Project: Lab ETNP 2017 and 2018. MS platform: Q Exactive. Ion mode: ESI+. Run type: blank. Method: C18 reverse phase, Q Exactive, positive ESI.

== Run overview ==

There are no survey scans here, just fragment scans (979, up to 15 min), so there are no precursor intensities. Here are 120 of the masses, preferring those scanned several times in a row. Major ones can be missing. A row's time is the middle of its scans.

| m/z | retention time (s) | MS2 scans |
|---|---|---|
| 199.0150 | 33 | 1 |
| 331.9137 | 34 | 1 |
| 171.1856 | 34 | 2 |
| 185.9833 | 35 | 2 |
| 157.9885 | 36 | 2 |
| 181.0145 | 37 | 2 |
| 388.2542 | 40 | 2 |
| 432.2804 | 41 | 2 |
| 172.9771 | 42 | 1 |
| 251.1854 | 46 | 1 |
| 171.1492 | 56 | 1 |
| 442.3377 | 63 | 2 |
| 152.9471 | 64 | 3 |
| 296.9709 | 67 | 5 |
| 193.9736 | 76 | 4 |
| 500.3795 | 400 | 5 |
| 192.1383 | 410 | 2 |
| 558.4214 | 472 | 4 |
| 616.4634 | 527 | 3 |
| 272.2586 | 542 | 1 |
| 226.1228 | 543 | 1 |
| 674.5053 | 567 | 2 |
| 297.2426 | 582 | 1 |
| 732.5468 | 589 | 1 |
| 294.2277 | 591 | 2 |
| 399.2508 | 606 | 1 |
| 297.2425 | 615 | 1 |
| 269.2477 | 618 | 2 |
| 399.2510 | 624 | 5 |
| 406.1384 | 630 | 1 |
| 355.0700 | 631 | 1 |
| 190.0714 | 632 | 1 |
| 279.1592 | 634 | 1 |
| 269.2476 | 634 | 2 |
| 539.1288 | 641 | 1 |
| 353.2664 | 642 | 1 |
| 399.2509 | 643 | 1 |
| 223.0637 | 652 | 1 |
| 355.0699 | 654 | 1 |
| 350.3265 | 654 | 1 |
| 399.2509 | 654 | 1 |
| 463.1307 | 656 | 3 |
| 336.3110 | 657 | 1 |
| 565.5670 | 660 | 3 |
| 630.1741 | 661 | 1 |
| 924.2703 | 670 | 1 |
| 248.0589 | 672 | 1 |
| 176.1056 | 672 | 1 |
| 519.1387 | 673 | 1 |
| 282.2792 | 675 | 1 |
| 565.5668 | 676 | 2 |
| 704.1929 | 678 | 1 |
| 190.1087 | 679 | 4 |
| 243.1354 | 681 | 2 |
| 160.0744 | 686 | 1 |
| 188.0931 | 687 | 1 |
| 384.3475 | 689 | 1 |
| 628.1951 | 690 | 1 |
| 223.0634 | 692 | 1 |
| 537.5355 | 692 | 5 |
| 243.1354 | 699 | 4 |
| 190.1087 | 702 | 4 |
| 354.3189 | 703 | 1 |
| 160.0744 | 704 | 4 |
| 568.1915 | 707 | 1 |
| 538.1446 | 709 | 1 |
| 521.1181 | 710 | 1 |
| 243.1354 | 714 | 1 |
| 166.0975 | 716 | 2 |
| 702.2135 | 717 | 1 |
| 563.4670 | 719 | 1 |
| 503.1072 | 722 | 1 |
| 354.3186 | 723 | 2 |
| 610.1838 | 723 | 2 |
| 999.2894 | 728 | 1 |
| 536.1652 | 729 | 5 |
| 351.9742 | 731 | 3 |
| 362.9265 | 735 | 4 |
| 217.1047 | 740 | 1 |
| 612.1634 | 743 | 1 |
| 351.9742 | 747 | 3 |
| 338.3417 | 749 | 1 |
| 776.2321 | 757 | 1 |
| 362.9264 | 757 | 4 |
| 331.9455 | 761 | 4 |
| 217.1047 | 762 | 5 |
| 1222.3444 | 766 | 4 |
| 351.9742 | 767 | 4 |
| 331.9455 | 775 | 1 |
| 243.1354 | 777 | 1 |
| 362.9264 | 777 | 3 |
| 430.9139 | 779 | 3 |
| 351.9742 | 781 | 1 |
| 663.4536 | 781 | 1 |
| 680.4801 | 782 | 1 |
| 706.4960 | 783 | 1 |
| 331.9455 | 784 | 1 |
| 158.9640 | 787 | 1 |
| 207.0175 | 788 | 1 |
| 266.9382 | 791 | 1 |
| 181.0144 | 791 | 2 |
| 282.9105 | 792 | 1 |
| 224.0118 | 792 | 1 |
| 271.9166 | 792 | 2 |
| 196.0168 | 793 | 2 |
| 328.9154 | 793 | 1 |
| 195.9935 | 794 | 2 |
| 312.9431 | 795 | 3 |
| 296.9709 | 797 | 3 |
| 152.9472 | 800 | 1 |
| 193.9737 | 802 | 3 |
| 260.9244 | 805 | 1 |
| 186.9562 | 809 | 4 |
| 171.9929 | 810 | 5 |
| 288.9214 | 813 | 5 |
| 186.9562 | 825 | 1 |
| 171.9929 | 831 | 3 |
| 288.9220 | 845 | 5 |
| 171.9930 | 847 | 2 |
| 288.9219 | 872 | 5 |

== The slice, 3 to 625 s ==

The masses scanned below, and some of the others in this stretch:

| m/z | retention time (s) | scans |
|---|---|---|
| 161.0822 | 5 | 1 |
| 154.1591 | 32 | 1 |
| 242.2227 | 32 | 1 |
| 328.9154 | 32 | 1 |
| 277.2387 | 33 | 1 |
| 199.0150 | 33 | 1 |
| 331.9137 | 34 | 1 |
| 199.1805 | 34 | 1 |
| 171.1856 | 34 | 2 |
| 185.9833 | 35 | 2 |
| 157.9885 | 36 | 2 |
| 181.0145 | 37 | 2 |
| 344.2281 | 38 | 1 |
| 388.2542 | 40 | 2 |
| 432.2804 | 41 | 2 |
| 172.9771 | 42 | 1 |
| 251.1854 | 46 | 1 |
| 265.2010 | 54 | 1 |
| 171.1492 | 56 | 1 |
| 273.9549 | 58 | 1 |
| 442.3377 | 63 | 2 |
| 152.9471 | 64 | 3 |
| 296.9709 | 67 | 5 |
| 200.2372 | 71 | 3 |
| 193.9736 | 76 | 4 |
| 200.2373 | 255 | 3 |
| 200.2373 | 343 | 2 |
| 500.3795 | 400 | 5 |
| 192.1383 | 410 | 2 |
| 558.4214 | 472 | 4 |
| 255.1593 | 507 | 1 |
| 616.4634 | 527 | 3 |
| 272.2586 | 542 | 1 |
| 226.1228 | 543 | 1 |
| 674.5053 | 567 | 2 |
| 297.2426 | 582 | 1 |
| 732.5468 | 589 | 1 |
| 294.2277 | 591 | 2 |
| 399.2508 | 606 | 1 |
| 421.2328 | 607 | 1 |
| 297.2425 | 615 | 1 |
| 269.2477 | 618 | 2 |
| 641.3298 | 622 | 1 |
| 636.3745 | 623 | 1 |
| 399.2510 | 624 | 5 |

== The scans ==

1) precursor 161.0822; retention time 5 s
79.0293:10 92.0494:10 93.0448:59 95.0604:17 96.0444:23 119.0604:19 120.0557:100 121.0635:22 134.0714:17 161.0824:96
Fragments: 120.0557 C6H6N3+, 119.0604 C7H7N2+, 95.0604 C5H7N2+, 93.0448 C5H5N2+. Composition C8H9N4+; not identified further. (p = 1.00)

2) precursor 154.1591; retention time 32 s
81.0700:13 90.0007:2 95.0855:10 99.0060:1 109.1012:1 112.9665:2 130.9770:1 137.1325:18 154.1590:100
Fragments: 137.1325 C10H17+, 95.0855 C7H11+, 81.0700 C6H9+. Composition C10H20N+; not identified further. (p = 1.00)

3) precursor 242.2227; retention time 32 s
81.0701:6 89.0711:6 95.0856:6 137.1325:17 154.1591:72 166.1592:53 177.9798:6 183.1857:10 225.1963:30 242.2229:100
C13H28N3O+; most likely C13H27N3O as [M+H]+. No structure assigned. (p = 0.99) Likely class: Carboxylic acids and derivatives.

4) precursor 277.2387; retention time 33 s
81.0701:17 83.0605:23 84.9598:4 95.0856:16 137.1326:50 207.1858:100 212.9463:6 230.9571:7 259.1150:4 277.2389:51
Assigned product ions: 207.1858 C13H23N2+, 137.1326 C10H17+. Tentatively CC1(C)CC(NCCC#N)CC(C)(CNCCC#N)C1 (C16H28N4, [M+H]+). (p = 0.66). Likely class: Organonitrogen compounds.
Candidates for C16H28N4 [M+H]+, with the chance of each: CC1(C)CC(NCCC#N)CC(C)(CNCCC#N)C1 0.66 | [C-]#[N+]CCNC1CC(C)(C)CC(C)(CNCCC#N)C1 0.04 | CC1(C)CCC(NCCC#N)CC1(C)CNCCC#N 0.03 | other 0.27

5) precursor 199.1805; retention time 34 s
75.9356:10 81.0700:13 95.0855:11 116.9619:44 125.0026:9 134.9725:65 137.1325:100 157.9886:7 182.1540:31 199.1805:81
Assigned product ions: 182.1540 C11H20NO+, 137.1325 C10H17+, 95.0855 C7H11+, 81.0700 C6H9+. C11H23N2O+; most likely C11H22N2O as [M+H]+. No structure assigned. (p = 0.91).
Candidates for C11H22N2O [M+H]+, with the chance of each: N-[(5-amino-1,3,3-trimethylcyclohexyl)methyl]formamide, CC1(C)CC(N)CC(C)(CNC=O)C1 0.08 | N-[3-(aminomethyl)-3,5,5-trimethylcyclohexyl]formamide, CC1(C)CC(NC=O)CC(C)(CN)C1 0.05 | other 0.87

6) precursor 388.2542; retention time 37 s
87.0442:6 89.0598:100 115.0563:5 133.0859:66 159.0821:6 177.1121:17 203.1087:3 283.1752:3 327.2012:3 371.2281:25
Assigned ions: 371.2281 C16H35O9+, 177.1121 C8H17O4+, 133.0859 C6H13O3+, 89.0598 C4H9O2+, 87.0442 C4H7O2+. Octaethylene glycol, OCCOCCOCCOCCOCCOCCOCCOCCO; C16H34O9, [M+NH4]+. No standard was run. (p = 0.90). Likely class: Organooxygen compounds.
Candidates for C16H34O9 [M+NH4]+, with the chance of each: Octaethylene glycol, OCCOCCOCCOCCOCCOCCOCCOCCO 0.90 | other 0.10

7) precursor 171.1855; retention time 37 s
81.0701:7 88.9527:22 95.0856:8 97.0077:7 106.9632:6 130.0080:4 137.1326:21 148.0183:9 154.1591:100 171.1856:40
Assigned product ions: 154.1591 C10H20N+, 81.0701 C6H9+. C10H23N2+; most likely C10H22N2 as [M+H]+. No structure assigned. (p = 0.98). Likely class: Organonitrogen compounds.
Candidates for C10H22N2 [M+H]+, with the chance of each: Isophorondiamine, CC1(C)CC(N)CC(C)(CN)C1 0.41 | other 0.59

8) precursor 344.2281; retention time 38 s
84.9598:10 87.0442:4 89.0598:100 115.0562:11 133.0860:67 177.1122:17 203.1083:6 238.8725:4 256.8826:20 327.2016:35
Fragment formulas: 327.2016 C14H31O8+, 177.1122 C8H17O4+, 133.0860 C6H13O3+, 89.0598 C4H9O2+. heptaethylene glycol, OCCOCCOCCOCCOCCOCCOCCO; C14H30O8, [M+NH4]+. No standard was run. (p = 0.93). Likely class: Organooxygen compounds.
Candidates for C14H30O8 [M+NH4]+, with the chance of each: heptaethylene glycol, OCCOCCOCCOCCOCCOCCOCCO 0.93 | other 0.07

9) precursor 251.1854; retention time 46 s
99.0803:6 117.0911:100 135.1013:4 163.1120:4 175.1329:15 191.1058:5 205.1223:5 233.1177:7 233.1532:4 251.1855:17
Assigned product ions: 175.1329 C9H19O3+, 163.1120 C11H15O+, 117.0911 C6H13O2+, 99.0803 C6H11O+. C12H27O5+; most likely C12H26O5 as [M+H]+. No structure assigned. (p = 0.96). Likely class: Organooxygen compounds.
Candidates for C12H26O5 [M+H]+, with the chance of each: CC(O)COCC(C)OC(C)COCC(C)O 0.29 | Tetrapropylene glycol, CC(O)COC(C)COC(C)COC(C)CO 0.18 | CC(O)COC(C)COCC(C)OCC(C)O 0.17 | 1-[2-[2-(2-hydroxypropoxy)propoxy]propoxy]propan-2-ol, CC(O)COCC(C)OCC(C)OCC(C)O 0.09 | 3-[3-[3-(3-hydroxypropoxy)propoxy]propoxy]propan-1-ol, OCCCOCCCOCCCOCCCO 0.09 | other 0.18

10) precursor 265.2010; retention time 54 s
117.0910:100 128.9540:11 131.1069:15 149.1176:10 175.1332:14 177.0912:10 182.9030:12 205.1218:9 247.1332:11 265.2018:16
Tentative formulas, best first: C13H29O5+ 0.56. The first would be C13H28O5 as [M+H]+. Assuming C13H29O5+: peaks explained: 175.1332 C9H19O3+, 149.1176 C7H17O3+, 131.1069 C7H15O2+, 117.0910 C6H13O2+.

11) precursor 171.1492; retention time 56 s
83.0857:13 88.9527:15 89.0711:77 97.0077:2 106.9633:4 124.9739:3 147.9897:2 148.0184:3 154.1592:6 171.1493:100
Tentative composition C9H19N2O+. This spectrum alone may not be enough to confirm it. (p = 0.78).
Candidates for C9H18N2O [M+H]+, with the chance of each: 2-amino-N-cyclohexylpropanamide, CC(N)C(=O)NC1CCCCC1 0.06 | 2-(methylamino)-N-(1-methylcyclopentyl)acetamide, CNCC(=O)NC1(C)CCCC1 0.03 | 1-Cyclohexyl-3-ethylurea, CCNC(=O)NC1CCCCC1 0.03 | other 0.88

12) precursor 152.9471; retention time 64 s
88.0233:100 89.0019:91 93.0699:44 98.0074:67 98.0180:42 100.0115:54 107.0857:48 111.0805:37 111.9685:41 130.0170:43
No confident match or formula.

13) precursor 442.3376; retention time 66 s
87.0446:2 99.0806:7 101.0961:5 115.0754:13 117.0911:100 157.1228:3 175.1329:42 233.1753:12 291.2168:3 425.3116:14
Mass differences fit NH3 to 425.3116. Assigned ions: 425.3116 C21H45O8+, 175.1329 C9H19O3+, 117.0911 C6H13O2+. Likely PPG (7), CC(O)COC(C)COC(C)COC(C)COC(C)COC(C)COC(C)CO (C21H44O8, [M+NH4]+). (p = 0.76). Likely class: Organooxygen compounds.
Candidates for C21H44O8 [M+NH4]+, with the chance of each: PPG (7), CC(O)COC(C)COC(C)COC(C)COC(C)COC(C)COC(C)CO 0.76 | CC(O)COCC(C)OCC(C)OCC(C)OCC(C)OCC(C)OCC(C)O 0.04 | other 0.20

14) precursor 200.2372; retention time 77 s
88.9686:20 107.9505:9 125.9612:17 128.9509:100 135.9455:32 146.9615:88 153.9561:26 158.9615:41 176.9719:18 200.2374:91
Tentative composition C13H30N+. This spectrum alone may not be enough to confirm it. Some main peaks are unassigned, so the spectrum may be mixed.

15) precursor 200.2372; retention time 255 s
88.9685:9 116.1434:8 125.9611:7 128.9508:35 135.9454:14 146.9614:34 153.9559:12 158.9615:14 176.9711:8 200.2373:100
Tentative composition C13H30N+. This spectrum alone may not be enough to confirm it. Some main peaks are unassigned, so the spectrum may be mixed.

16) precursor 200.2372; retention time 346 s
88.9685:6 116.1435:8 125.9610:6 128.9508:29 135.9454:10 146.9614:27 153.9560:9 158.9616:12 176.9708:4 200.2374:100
Tentative composition C13H30N+. This spectrum alone may not be enough to confirm it.

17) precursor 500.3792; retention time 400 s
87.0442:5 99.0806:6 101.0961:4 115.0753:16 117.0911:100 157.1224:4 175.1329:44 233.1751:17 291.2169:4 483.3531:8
Assigned product ions: 175.1329 C9H19O3+, 117.0911 C6H13O2+. Likely PPG (8), CC(O)COC(C)COC(C)COC(C)COC(C)COC(C)COC(C)COC(C)CO (C24H50O9, [M+NH4]+). (p = 0.77). Likely class: Organooxygen compounds.
Candidates for C24H50O9 [M+NH4]+, with the chance of each: PPG (8), CC(O)COC(C)COC(C)COC(C)COC(C)COC(C)COC(C)COC(C)CO 0.77 | OCCCOCCCOCCCOCCCOCCCOCCCOCCCOCCCO 0.05 | CC(O)COC(C)COC(C)COC(C)COCC(C)OCC(C)OCC(C)OCC(C)O 0.04 | other 0.14

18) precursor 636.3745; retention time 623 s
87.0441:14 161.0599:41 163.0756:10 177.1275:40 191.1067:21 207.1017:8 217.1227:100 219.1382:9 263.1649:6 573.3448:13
Fragment formulas: 217.1227 C14H17O2+, 191.1067 C12H15O2+, 177.1275 C12H17O+, 163.0756 C10H11O2+, 161.0599 C10H9O2+, 87.0441 C4H7O2+. Tentative composition C34H54NO10+. (p = 0.68)

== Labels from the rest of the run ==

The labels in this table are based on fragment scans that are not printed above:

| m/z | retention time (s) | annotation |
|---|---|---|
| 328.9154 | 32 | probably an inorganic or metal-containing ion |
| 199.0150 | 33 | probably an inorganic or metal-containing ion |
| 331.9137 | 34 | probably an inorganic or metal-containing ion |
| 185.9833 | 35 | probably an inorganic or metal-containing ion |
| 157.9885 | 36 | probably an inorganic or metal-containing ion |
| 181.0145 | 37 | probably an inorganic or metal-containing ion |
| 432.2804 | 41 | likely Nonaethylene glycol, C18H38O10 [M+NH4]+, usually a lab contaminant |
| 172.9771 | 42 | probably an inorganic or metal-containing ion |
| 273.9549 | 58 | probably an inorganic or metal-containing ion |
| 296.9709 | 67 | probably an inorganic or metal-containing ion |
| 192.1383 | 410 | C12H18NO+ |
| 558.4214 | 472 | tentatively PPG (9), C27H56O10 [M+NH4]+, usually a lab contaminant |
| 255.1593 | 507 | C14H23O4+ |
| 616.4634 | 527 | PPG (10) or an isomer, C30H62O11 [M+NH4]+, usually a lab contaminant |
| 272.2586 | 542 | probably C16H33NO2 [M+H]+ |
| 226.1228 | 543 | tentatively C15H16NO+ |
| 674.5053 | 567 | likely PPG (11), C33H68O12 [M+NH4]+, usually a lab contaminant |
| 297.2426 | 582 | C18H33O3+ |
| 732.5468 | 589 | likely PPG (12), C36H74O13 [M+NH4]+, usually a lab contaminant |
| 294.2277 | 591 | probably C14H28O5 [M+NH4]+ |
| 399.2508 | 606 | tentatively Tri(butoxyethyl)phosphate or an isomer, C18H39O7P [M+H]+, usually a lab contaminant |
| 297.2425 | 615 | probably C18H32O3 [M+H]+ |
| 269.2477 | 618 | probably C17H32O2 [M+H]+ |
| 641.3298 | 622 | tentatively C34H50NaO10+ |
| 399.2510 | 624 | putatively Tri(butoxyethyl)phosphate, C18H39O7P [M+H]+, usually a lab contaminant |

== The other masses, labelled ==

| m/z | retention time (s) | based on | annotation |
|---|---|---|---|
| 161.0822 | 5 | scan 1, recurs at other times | C8H9N4+ (perhaps background, or a peak's tail) |
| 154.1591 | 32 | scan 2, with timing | probably [M+H-NH3]+ of the molecule that gives 171.1856 (C10H22N2) |
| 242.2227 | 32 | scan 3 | probably C13H27N3O [M+H]+ |
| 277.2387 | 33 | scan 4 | tentatively CC1(C)CC(NCCC#N)CC(C)(CNCCC#N)C1, C16H28N4 [M+H]+ |
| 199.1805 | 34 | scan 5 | probably C11H22N2O [M+H]+ |
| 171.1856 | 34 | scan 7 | probably C10H22N2 [M+H]+ |
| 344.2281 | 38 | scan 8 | heptaethylene glycol, C14H30O8 [M+NH4]+, usually a lab contaminant |
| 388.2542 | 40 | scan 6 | Octaethylene glycol, C16H34O9 [M+NH4]+, usually a lab contaminant |
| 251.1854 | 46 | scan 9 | probably C12H26O5 [M+H]+ |
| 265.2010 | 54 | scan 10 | unknown |
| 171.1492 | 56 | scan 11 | tentatively C9H19N2O+ |
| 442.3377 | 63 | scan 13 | likely PPG (7), C21H44O8 [M+NH4]+, usually a lab contaminant |
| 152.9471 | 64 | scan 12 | unknown |
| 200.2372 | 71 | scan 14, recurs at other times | tentatively C13H30N+ (the spectrum may be mixed) (perhaps background, or a peak's tail) |
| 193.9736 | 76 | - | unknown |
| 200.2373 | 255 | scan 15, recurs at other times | tentatively C13H30N+ (the spectrum may be mixed) (perhaps background, or a peak's tail) |
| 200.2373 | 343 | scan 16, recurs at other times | tentatively C13H30N+ (perhaps background, or a peak's tail) |
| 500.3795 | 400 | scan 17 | likely PPG (8), C24H50O9 [M+NH4]+, usually a lab contaminant |
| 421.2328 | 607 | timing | probably [M+Na]+ of the molecule that gives 399.2508 (tentatively Tri(butoxyethyl)phosphate or an isomer), usually a lab contaminant |
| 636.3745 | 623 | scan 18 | tentatively C34H54NO10+ |

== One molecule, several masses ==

- At 34 s, 2 masses probably come from one molecule, C10H22N2: 171.1856 [M+H]+ and 154.1591 [M+H-NH3]+.
- At 606 s, 2 masses probably come from one molecule, tentatively Tri(butoxyethyl)phosphate or an isomer (C18H39O7P), usually a lab contaminant: 399.2508 [M+H]+ and 421.2328 [M+Na]+.